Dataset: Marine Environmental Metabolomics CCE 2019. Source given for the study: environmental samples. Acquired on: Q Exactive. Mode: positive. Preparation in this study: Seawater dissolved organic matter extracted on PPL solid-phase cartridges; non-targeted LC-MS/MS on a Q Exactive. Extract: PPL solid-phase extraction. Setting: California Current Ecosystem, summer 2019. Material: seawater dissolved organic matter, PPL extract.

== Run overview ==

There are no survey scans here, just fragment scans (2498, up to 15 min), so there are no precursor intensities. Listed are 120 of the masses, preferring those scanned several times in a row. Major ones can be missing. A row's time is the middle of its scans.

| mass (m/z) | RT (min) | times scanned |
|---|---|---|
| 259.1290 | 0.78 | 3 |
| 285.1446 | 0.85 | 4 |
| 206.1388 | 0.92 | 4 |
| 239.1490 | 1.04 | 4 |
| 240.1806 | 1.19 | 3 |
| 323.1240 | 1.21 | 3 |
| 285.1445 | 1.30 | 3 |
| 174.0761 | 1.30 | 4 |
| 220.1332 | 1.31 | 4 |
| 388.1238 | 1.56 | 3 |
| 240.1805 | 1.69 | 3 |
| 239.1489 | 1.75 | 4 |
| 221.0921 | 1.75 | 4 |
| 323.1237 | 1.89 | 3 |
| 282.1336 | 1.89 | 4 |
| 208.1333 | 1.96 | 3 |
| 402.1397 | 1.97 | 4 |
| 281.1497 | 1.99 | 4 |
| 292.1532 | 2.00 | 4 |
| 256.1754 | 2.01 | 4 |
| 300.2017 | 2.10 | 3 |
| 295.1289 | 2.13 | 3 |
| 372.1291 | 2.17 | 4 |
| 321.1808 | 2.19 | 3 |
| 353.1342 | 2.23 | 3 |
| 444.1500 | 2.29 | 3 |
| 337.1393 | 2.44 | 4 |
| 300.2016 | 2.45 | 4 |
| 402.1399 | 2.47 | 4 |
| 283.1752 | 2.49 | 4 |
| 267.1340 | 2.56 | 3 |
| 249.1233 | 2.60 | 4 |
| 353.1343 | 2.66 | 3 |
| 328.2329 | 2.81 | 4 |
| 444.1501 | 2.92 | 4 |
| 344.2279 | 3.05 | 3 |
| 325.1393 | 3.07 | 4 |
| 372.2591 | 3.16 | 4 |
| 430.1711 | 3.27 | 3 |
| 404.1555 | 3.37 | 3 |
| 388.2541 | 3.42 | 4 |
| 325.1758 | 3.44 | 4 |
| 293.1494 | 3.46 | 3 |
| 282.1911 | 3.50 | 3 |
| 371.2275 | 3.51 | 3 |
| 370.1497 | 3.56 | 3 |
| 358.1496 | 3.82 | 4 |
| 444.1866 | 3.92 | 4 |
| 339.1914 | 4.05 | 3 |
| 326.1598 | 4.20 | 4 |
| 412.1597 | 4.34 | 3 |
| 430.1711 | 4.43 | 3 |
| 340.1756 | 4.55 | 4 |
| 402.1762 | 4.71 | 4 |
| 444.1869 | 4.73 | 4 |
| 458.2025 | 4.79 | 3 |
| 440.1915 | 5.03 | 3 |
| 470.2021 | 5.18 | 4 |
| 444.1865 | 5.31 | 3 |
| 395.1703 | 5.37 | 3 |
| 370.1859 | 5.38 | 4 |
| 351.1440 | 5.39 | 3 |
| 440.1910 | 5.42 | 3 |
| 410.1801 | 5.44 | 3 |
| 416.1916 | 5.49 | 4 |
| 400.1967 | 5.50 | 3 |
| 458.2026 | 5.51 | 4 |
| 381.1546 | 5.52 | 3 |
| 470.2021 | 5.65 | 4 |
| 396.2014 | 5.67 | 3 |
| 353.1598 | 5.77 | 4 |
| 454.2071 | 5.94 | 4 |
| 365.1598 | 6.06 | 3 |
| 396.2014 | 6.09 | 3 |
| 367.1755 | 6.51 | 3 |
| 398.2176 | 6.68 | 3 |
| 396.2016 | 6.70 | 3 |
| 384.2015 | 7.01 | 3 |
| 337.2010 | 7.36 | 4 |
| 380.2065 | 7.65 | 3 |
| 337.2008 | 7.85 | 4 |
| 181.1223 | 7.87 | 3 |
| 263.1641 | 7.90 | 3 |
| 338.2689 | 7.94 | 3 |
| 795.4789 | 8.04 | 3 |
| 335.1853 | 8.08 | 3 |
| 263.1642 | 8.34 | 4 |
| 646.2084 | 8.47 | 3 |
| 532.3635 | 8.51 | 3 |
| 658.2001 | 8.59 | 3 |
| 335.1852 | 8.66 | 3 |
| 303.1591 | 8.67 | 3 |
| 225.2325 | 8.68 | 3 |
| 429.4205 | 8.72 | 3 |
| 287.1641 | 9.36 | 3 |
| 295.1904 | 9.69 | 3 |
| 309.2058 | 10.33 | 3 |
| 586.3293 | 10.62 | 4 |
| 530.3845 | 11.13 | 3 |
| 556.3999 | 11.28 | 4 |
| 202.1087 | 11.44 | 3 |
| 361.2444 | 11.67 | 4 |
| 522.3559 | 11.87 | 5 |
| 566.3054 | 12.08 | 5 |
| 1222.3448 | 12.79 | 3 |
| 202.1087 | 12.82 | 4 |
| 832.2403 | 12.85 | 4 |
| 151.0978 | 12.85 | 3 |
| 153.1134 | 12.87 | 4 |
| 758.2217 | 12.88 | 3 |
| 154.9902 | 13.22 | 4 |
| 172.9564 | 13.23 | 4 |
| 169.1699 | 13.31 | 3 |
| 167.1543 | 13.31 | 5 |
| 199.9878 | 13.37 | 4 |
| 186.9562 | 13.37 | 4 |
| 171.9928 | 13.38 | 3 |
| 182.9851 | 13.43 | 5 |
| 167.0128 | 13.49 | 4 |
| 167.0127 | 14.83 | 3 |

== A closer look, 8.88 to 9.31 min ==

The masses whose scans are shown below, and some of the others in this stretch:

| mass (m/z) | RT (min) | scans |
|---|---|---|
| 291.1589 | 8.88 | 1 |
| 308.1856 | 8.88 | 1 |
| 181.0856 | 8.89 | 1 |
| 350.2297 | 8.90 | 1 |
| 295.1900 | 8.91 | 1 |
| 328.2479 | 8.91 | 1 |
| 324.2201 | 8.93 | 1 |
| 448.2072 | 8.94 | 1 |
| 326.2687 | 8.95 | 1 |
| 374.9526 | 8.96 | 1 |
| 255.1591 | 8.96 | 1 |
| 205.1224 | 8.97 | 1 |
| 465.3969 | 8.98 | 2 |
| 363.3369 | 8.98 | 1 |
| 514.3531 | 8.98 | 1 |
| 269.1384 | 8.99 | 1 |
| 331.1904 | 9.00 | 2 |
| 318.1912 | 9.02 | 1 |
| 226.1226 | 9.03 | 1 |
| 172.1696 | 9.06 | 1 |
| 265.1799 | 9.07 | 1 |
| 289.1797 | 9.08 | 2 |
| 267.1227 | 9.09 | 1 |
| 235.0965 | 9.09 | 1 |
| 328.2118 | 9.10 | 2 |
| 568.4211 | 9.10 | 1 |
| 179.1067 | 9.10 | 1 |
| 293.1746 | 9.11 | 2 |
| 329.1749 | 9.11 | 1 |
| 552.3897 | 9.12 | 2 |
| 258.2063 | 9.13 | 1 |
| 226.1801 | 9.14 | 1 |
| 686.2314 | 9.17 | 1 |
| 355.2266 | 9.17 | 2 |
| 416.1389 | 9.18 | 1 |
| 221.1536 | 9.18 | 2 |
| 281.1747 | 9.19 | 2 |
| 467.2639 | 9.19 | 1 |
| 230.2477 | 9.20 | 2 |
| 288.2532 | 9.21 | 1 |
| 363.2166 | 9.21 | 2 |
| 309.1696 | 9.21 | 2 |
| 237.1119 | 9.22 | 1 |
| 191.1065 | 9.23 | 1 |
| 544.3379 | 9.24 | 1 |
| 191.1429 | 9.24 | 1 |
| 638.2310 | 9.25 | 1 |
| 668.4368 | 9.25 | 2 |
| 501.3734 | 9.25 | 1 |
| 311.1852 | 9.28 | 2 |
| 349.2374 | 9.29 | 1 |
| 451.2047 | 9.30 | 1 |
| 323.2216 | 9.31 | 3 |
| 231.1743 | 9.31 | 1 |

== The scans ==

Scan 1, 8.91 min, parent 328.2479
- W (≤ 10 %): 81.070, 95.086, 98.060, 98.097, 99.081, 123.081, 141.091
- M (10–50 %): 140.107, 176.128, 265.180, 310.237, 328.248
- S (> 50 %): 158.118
C18H33NO4, [M+H]+: CC(C)CC1NC(=O)CCCCCCCC(C)OC(=O)CC1O or an isomer (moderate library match).
Peak assignments:
  123.081 = C8H11O+
  140.107 = C8H14NO+
  158.118 = C8H16NO2+
  176.128 = C8H18NO3+
  328.248 = C18H34NO4+ precursor

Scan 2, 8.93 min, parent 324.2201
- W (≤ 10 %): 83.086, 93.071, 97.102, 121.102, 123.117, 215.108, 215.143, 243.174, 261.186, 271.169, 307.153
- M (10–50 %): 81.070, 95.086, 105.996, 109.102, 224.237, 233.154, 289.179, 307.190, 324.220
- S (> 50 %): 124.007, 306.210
Ion C15H34NO4S+, likely [M+H]+ of C15H33NO4S; structure open. Class: Organic sulfonic acids and derivatives.
Chance of each structure for C15H33NO4S [M+H]+:
  CCCCCCCCCCCCC(O)C(N)CS(=O)(=O)O (in silico) (13%)
  CC(C)CCCCCCCCCC(O)C(N)CS(=O)(=O)O (in silico) (3%)
  other (84%)
Peak assignments:
  81.070 = C6H9+
  83.086 = C6H11+
  93.071 = C7H9+
  95.086 = C7H11+
  97.102 = C7H13+
  105.996 = C2H4NO2S+
  109.102 = C8H13+
  121.102 = C9H13+
  123.117 = C9H15+
  124.007 = C2H6NO3S+
  224.237 = C15H30N+
  306.210 = C15H32NO3S+ (loss of H2O)
  324.220 = C15H34NO4S+ precursor

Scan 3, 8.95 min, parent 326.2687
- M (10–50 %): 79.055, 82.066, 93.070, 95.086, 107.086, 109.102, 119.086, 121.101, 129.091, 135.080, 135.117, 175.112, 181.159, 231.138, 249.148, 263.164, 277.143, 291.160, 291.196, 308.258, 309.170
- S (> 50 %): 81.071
Composition C19H36NO3+; not identified further.
Peak assignments:
  79.055 = C6H7+
  81.071 = C6H9+
  82.066 = C5H8N+
  93.070 = C7H9+
  95.086 = C7H11+
  107.086 = C8H11+
  109.102 = C8H13+
  119.086 = C9H11+
  121.101 = C9H13+
  129.091 = C7H13O2+
  135.080 = C9H11O+
  135.117 = C10H15+
  175.112 = C12H15O+
  181.159 = C12H21O+

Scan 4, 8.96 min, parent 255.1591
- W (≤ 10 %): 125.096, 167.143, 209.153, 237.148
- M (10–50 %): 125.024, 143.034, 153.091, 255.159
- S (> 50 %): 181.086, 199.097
Ion C14H23O4+, likely [M+H]+ of C14H22O4; structure open.
Chance of each structure for C14H22O4 [M+H]+:
  dibutyl hex-3-ynedioate, CCCCOC(=O)CC#CCC(=O)OCCCC (6%)
  dibutyl 2,3-dimethylidenebutanedioate, C=C(C(=C)C(=O)OCCCC)C(=O)OCCCC (5%)
  other (89%)
Peak assignments:
  125.024 = C6H5O3+
  125.096 = C8H13O+
  143.034 = C6H7O4+
  153.091 = C9H13O2+
  167.143 = C11H19O+ (loss of C3H4O3)
  181.086 = C10H13O3+ (loss of C4H10O)
  199.097 = C10H15O4+ (loss of C4H8)
  209.153 = C13H21O2+ (loss of CH2O2)
  255.159 = C14H23O4+ precursor

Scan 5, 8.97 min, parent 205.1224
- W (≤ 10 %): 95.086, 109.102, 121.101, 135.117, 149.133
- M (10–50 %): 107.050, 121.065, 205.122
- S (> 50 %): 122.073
Composition C13H17O2+; not identified further.
Peak assignments:
  95.086 = C7H11+
  107.050 = C7H7O+ (loss of C6H10O)
  121.065 = C8H9O+ (loss of C5H8O)
  122.073 = C8H10O+•
  149.133 = C11H17+ (loss of C2O2)
  205.122 = C13H17O2+ precursor

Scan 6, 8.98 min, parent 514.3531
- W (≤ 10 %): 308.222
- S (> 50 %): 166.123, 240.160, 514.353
Tentative composition C31H48NO5+.
Peak assignments:
  166.123 = C10H16NO+
  240.160 = C13H22NO3+
  514.353 = C31H48NO5+ precursor

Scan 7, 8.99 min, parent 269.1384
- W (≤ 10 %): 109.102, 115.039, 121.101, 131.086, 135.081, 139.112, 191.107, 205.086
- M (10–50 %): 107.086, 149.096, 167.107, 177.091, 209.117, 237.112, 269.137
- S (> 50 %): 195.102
Composition C14H21O5+; not identified further.
Peak assignments:
  107.086 = C8H11+
  121.101 = C9H13+
  135.081 = C9H11O+
  139.112 = C9H15O+
  149.096 = C10H13O+
  167.107 = C10H15O2+
  177.091 = C11H13O2+ (loss of C3H8O3)
  195.102 = C11H15O3+ (loss of C3H6O2)
  205.086 = C12H13O3+
  209.117 = C12H17O3+ (loss of C2H4O2)
  237.112 = C13H17O4+ (loss of CH4O)
  269.137 = C14H21O5+ precursor

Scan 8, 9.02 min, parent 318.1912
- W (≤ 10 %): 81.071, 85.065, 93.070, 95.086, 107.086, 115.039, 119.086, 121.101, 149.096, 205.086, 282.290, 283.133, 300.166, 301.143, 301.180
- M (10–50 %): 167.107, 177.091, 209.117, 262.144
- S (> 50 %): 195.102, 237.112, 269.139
Ion C15H28NO6+, likely [M+NH4]+ of C15H24O6; structure open.
Peak assignments:
  81.071 = C6H9+
  85.065 = C5H9O+
  95.086 = C7H11+
  107.086 = C8H11+
  121.101 = C9H13+
  149.096 = C10H13O+
  167.107 = C10H15O2+
  205.086 = C12H13O3+
  209.117 = C12H17O3+
  237.112 = C13H17O4+
  269.139 = C14H21O5+

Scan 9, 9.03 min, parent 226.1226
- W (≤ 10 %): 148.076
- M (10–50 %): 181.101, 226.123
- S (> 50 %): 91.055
Composition C15H16NO+; not identified further.
Peak assignments:
  91.055 = C7H7+
  148.076 = C9H10NO+ (loss of C6H6)
  181.101 = C14H13+ (loss of CH3NO)
  226.123 = C15H16NO+ precursor

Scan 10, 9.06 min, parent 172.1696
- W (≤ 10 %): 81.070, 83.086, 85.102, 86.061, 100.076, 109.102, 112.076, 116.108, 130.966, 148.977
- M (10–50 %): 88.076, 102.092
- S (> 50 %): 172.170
Ion C10H22NO+, likely [M+H]+ of C10H21NO; structure open.
Chance of each structure for C10H21NO [M+H]+:
  Decanamide, CCCCCCCCCC(N)=O (12%)
  N,N-Dimethyloctanamide, CCCCCCCC(=O)N(C)C (7%)
  other (81%)
Peak assignments:
  88.076 = C4H10NO+ (loss of C6H12)
  102.092 = C5H12NO+ (loss of C5H10)
  109.102 = C8H13+
  116.108 = C6H14NO+ (loss of C4H8)
  172.170 = C10H22NO+ precursor

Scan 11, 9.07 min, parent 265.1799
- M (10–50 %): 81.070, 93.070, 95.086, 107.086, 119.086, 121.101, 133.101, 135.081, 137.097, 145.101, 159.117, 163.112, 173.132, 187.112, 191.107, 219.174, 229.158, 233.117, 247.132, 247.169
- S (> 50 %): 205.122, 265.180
Composition C16H25O3+; not identified further.
Peak assignments:
  81.070 = C6H9+
  93.070 = C7H9+
  95.086 = C7H11+
  107.086 = C8H11+
  119.086 = C9H11+
  121.101 = C9H13+
  135.081 = C9H11O+
  137.097 = C9H13O+
  159.117 = C12H15+
  163.112 = C11H15O+
  173.132 = C13H17+ (loss of C3H8O3)
  187.112 = C13H15O+
  191.107 = C12H15O2+ (loss of C4H10O)
  205.122 = C13H17O2+ (loss of C3H8O)
  247.169 = C16H23O2+ (loss of H2O)
  265.180 = C16H25O3+ precursor

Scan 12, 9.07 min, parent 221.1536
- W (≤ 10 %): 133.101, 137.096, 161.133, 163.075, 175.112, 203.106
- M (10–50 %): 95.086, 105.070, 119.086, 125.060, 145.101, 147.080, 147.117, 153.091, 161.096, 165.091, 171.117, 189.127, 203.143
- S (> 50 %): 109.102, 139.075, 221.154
Composition C14H21O2+; not identified further.
Peak assignments:
  95.086 = C7H11+
  105.070 = C8H9+
  109.102 = C8H13+
  119.086 = C9H11+
  125.060 = C7H9O2+ (loss of C7H12)
  137.096 = C9H13O+ (loss of C5H8O)
  139.075 = C8H11O2+ (loss of C6H10)
  147.080 = C10H11O+ (loss of C4H10O)
  147.117 = C11H15+ (loss of C3H6O2)
  153.091 = C9H13O2+ (loss of C5H8)
  161.096 = C11H13O+ (loss of C3H8O)
  161.133 = C12H17+ (loss of C2H4O2)
  163.075 = C10H11O2+ (loss of C4H10)
  165.091 = C10H13O2+ (loss of C4H8)
  171.117 = C13H15+
  175.112 = C12H15O+ (loss of C2H6O)
  189.127 = C13H17O+ (loss of CH4O)
  203.143 = C14H19O+ (loss of H2O)
  221.154 = C14H21O2+ precursor

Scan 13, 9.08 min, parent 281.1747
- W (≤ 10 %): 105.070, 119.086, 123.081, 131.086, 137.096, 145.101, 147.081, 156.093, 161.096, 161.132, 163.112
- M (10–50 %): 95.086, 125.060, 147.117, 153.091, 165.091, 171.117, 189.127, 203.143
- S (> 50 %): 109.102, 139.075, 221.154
Ion C16H25O4+, likely [M+H]+ of C16H24O4; structure open.
Peak assignments:
  95.086 = C7H11+
  105.070 = C8H9+
  109.102 = C8H13+
  119.086 = C9H11+
  123.081 = C8H11O+
  125.060 = C7H9O2+
  131.086 = C10H11+
  137.096 = C9H13O+
  139.075 = C8H11O2+
  147.081 = C10H11O+
  147.117 = C11H15+
  153.091 = C9H13O2+
  161.096 = C11H13O+
  161.132 = C12H17+
  163.112 = C11H15O+
  165.091 = C10H13O2+
  171.117 = C13H15+
  189.127 = C13H17O+ (loss of C3H8O3)
  203.143 = C14H19O+ (loss of C2H6O3)
  221.154 = C14H21O2+ (loss of C2H4O2)

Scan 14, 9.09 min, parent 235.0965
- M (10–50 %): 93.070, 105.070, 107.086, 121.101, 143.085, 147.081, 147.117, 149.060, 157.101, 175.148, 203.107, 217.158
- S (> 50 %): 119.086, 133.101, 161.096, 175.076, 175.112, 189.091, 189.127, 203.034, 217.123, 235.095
Composition C13H15O4+; not identified further.
Peak assignments:
  93.070 = C7H9+
  105.070 = C8H9+
  107.086 = C8H11+
  119.086 = C9H11+
  121.101 = C9H13+
  143.085 = C11H11+ (loss of C2H4O4)
  147.081 = C10H11O+ (loss of C3H4O3)
  147.117 = C11H15+ (loss of C2O4)
  149.060 = C9H9O2+ (loss of C4H6O2)
  157.101 = C12H13+ (loss of CH2O4)
  161.096 = C11H13O+ (loss of C2H2O3)
  175.076 = C11H11O2+ (loss of C2H4O2)
  189.091 = C12H13O2+ (loss of CH2O2)
  235.095 = C13H15O4+ precursor

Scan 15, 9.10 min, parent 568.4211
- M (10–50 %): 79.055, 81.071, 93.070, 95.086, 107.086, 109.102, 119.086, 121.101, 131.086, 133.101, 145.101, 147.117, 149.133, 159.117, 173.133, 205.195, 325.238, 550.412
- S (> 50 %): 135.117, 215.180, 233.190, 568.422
Tentative composition C32H58NO7+.
Peak assignments:
  79.055 = C6H7+
  81.071 = C6H9+
  93.070 = C7H9+
  95.086 = C7H11+
  107.086 = C8H11+
  109.102 = C8H13+
  119.086 = C9H11+
  121.101 = C9H13+
  131.086 = C10H11+
  135.117 = C10H15+
  147.117 = C11H15+
  149.133 = C11H17+
  159.117 = C12H15+
  173.133 = C13H17+
  205.195 = C15H25+
  215.180 = C16H23+
  233.190 = C16H25O+
  325.238 = C19H33O4+
  550.412 = C32H56NO6+ (loss of H2O)
  568.422 = C32H58NO7+ precursor

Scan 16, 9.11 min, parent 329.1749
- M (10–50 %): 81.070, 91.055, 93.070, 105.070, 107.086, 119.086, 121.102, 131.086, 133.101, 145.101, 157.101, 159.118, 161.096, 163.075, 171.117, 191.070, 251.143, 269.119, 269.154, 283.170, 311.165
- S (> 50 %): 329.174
Composition C20H25O4+; not identified further.
Peak assignments:
  81.070 = C6H9+
  91.055 = C7H7+
  93.070 = C7H9+
  105.070 = C8H9+
  107.086 = C8H11+
  119.086 = C9H11+
  121.102 = C9H13+
  131.086 = C10H11+
  157.101 = C12H13+
  159.118 = C12H15+
  161.096 = C11H13O+
  163.075 = C10H11O2+
  171.117 = C13H15+
  191.070 = C11H11O3+
  251.143 = C18H19O+ (loss of C2H6O3)
  269.119 = C17H17O3+ (loss of C3H8O)
  269.154 = C18H21O2+ (loss of C2H4O2)
  283.170 = C19H23O2+ (loss of CH2O2)
  311.165 = C20H23O3+ (loss of H2O)
  329.174 = C20H25O4+ precursor

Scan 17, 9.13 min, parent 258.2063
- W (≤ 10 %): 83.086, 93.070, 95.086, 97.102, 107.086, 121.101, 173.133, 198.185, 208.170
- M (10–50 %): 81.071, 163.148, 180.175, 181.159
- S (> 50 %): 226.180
Composition C14H28NO3+; not identified further. Class: Fatty Acyls.
Peak assignments:
  81.071 = C6H9+
  83.086 = C6H11+
  93.070 = C7H9+
  95.086 = C7H11+
  97.102 = C7H13+
  107.086 = C8H11+
  121.101 = C9H13+
  163.148 = C12H19+
  173.133 = C13H17+
  180.175 = C12H22N+ (loss of C2H6O3)
  181.159 = C12H21O+ (loss of C2H7NO2)
  208.170 = C13H22NO+
  226.180 = C13H24NO2+ (loss of CH4O)

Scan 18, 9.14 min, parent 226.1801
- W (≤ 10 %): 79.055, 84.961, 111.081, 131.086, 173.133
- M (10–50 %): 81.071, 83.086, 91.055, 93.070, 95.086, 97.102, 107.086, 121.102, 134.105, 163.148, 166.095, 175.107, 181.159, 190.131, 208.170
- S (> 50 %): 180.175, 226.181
Composition C13H24NO2+; not identified further.
Chance of each structure:
  13-amino-13-oxotridecanoic acid, NC(=O)CCCCCCCCCCCC(=O)O as [M+H-H2O]+ (in silico) (7%)
  12-cyanododecanoic acid, N#CCCCCCCCCCCCC(=O)O as [M+H]+ (4%)
  other (89%)
Peak assignments:
  79.055 = C6H7+
  81.071 = C6H9+
  83.086 = C6H11+
  91.055 = C7H7+
  93.070 = C7H9+
  95.086 = C7H11+
  97.102 = C7H13+
  107.086 = C8H11+
  111.081 = C7H11O+
  121.102 = C9H13+
  131.086 = C10H11+
  163.148 = C12H19+ (loss of CH5NO2)
  173.133 = C13H17+ (loss of 2 H2O + NH3)
  180.175 = C12H22N+ (loss of CH2O2)
  181.159 = C12H21O+ (loss of CH3NO)
  208.170 = C13H22NO+ (loss of H2O)
  226.181 = C13H24NO2+ precursor

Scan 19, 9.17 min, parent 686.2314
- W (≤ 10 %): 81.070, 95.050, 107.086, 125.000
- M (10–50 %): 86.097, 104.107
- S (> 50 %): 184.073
Small ions: 104.107 C5H14NO+, 86.097 C5H12N+.

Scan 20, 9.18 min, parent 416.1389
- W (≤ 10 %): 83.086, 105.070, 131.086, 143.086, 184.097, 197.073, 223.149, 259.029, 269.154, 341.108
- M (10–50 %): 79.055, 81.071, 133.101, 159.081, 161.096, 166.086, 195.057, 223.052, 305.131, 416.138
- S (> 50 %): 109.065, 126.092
Tentative composition C20H28Cl2NO4+.
Peak assignments:
  79.055 = C6H7+
  81.071 = C6H9+
  83.086 = C6H11+
  105.070 = C8H9+
  109.065 = C7H9O+
  126.092 = C7H12NO+
  131.086 = C10H11+
  143.086 = C11H11+
  159.081 = C11H11O+
  161.096 = C11H13O+
  166.086 = C9H12NO2+
  184.097 = C9H14NO3+
  195.057 = C11H12ClO+
  197.073 = C11H14ClO+
  223.052 = C12H12ClO2+
  223.149 = C17H19+
  259.029 = C12H13Cl2O2+
  269.154 = C18H21O2+
  305.131 = C18H22ClO2+
  341.108 = C18H23Cl2O2+ (loss of C2H5NO2)
  416.138 = C20H28Cl2NO4+ precursor

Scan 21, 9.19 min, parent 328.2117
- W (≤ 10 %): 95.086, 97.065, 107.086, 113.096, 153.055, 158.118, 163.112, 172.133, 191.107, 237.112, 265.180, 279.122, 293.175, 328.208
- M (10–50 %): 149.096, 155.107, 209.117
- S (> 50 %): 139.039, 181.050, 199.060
Ion C17H30NO5+, likely [M+NH4]+ of C17H26O5; structure open.
Peak assignments:
  113.096 = C7H13O+
  139.039 = C7H7O3+
  149.096 = C10H13O+
  155.107 = C9H15O2+
  158.118 = C8H16NO2+
  199.060 = C9H11O5+
  209.117 = C12H17O3+
  293.175 = C17H25O4+ (loss of H2O + NH3)

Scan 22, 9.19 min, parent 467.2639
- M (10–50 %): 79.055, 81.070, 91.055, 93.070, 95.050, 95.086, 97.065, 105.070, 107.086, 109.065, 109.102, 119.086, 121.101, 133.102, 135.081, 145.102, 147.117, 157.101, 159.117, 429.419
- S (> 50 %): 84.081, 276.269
Small ions: 159.117 C12H15+, 157.101 C12H13+, 147.117 C11H15+, 135.081 C9H11O+, 121.101 C9H13+, 119.086 C9H11+, 109.102 C8H13+, 109.065 C7H9O+, 107.086 C8H11+, 105.070 C8H9+, 97.065 C6H9O+, 95.086 C7H11+, 95.050 C6H7O+, 93.070 C7H9+, 91.055 C7H7+, 84.081 C5H10N+, 81.070 C6H9+, 79.055 C6H7+.

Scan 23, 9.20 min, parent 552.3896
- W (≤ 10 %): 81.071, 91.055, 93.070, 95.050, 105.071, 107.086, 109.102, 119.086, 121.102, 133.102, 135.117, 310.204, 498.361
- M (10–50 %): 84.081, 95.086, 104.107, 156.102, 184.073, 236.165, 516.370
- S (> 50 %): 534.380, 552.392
Composition C31H54NO7+; not identified further.
Peak assignments:
  81.071 = C6H9+
  84.081 = C5H10N+
  91.055 = C7H7+
  93.070 = C7H9+
  95.050 = C6H7O+
  95.086 = C7H11+
  104.107 = C5H14NO+
  105.071 = C8H9+
  107.086 = C8H11+
  109.102 = C8H13+
  119.086 = C9H11+
  121.102 = C9H13+
  135.117 = C10H15+
  156.102 = C8H14NO2+
  236.165 = C14H22NO2+
  498.361 = C31H48NO4+ (loss of 3 H2O)
  516.370 = C31H50NO5+ (loss of 2 H2O)
  534.380 = C31H52NO6+ (loss of H2O)
  552.392 = C31H54NO7+ precursor

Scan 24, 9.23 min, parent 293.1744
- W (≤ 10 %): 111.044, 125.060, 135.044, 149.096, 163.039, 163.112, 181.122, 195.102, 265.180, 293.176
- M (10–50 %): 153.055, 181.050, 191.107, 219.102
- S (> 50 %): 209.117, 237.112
Composition C17H25O4+; not identified further.
Peak assignments:
  111.044 = C6H7O2+
  153.055 = C8H9O3+
  163.039 = C9H7O3+
  163.112 = C11H15O+
  181.050 = C9H9O4+
  181.122 = C11H17O2+
  191.107 = C12H15O2+
  195.102 = C11H15O3+ (loss of C6H10O)
  209.117 = C12H17O3+ (loss of C5H8O)
  219.102 = C13H15O3+ (loss of C4H10O)
  237.112 = C13H17O4+ (loss of C4H8)
  265.180 = C16H25O3+ (loss of CO)
  293.176 = C17H25O4+ precursor

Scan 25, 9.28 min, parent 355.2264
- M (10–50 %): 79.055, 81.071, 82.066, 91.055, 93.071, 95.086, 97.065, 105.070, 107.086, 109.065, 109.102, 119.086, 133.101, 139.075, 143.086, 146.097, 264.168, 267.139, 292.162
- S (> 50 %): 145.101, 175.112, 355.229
Composition C23H31O3+; not identified further.
Peak assignments:
  79.055 = C6H7+
  81.071 = C6H9+
  91.055 = C7H7+
  93.071 = C7H9+
  95.086 = C7H11+
  97.065 = C6H9O+
  105.070 = C8H9+
  107.086 = C8H11+
  109.065 = C7H9O+
  109.102 = C8H13+
  119.086 = C9H11+
  139.075 = C8H11O2+
  143.086 = C11H11+
  175.112 = C12H15O+
  267.139 = C18H19O2+ (loss of C5H12O)
  355.229 = C23H31O3+ precursor

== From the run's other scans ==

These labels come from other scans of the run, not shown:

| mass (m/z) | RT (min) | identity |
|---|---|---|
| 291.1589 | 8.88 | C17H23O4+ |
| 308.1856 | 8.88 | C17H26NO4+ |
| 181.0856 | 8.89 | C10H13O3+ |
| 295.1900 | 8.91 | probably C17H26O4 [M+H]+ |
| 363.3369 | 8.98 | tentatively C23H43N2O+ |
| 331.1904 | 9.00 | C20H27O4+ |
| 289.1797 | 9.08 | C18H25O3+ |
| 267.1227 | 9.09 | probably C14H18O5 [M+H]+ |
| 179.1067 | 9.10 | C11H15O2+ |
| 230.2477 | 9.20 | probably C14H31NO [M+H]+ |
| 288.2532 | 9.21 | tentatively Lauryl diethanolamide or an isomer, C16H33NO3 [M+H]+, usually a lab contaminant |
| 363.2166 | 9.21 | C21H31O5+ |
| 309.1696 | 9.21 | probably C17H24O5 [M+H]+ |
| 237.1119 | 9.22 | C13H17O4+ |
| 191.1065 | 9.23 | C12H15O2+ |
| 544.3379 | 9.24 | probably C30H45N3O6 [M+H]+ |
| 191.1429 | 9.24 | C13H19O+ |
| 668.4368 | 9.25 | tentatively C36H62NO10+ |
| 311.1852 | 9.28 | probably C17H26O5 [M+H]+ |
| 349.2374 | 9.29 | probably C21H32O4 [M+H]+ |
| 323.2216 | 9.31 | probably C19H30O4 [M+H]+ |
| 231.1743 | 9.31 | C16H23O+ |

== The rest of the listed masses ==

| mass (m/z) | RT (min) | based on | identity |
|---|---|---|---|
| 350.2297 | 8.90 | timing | probably [M+Na]+ of the molecule that gives 328.2479 (tentatively CC(C)CC1NC(=O)CCCCCCCC(C)OC(=O)CC1O or an isomer) |
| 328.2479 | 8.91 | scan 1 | tentatively CC(C)CC1NC(=O)CCCCCCCC(C)OC(=O)CC1O or an isomer, C18H33NO4 [M+H]+ |
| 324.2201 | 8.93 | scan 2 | probably C15H33NO4S [M+H]+ |
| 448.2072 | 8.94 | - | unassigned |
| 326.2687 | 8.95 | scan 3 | C19H36NO3+ |
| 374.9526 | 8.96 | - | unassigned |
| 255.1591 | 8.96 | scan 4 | probably C14H22O4 [M+H]+ |
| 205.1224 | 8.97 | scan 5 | C13H17O2+ |
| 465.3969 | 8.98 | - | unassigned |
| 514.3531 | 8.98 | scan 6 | tentatively C31H48NO5+ |
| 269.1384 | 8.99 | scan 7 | C14H21O5+ |
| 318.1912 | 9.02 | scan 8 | probably C15H24O6 [M+NH4]+ |
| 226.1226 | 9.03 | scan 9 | C15H16NO+ |
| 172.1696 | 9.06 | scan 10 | probably C10H21NO [M+H]+ |
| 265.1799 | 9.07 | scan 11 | C16H25O3+ |
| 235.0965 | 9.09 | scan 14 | C13H15O4+ |
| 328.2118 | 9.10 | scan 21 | probably C17H26O5 [M+NH4]+ |
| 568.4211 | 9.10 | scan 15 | tentatively C32H58NO7+ |
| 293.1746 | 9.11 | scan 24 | C17H25O4+ |
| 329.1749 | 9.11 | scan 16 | C20H25O4+ |
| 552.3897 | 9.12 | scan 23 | C31H54NO7+ |
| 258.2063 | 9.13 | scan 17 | C14H28NO3+ |
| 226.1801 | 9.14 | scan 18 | C13H24NO2+ |
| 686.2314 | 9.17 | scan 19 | unassigned |
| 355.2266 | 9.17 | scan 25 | C23H31O3+ |
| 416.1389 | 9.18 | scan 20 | tentatively C20H28Cl2NO4+ |
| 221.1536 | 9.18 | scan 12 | C14H21O2+ |
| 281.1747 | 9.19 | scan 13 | probably C16H24O4 [M+H]+ |
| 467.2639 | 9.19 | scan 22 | unassigned |
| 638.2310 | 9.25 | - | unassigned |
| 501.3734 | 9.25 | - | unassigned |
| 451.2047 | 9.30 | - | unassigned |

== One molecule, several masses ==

- At 8.91 min, 2 masses probably come from one molecule, tentatively CC(C)CC1NC(=O)CCCCCCCC(C)OC(=O)CC1O or an isomer (C18H33NO4): 328.2479 [M+H]+ and 350.2297 [M+Na]+.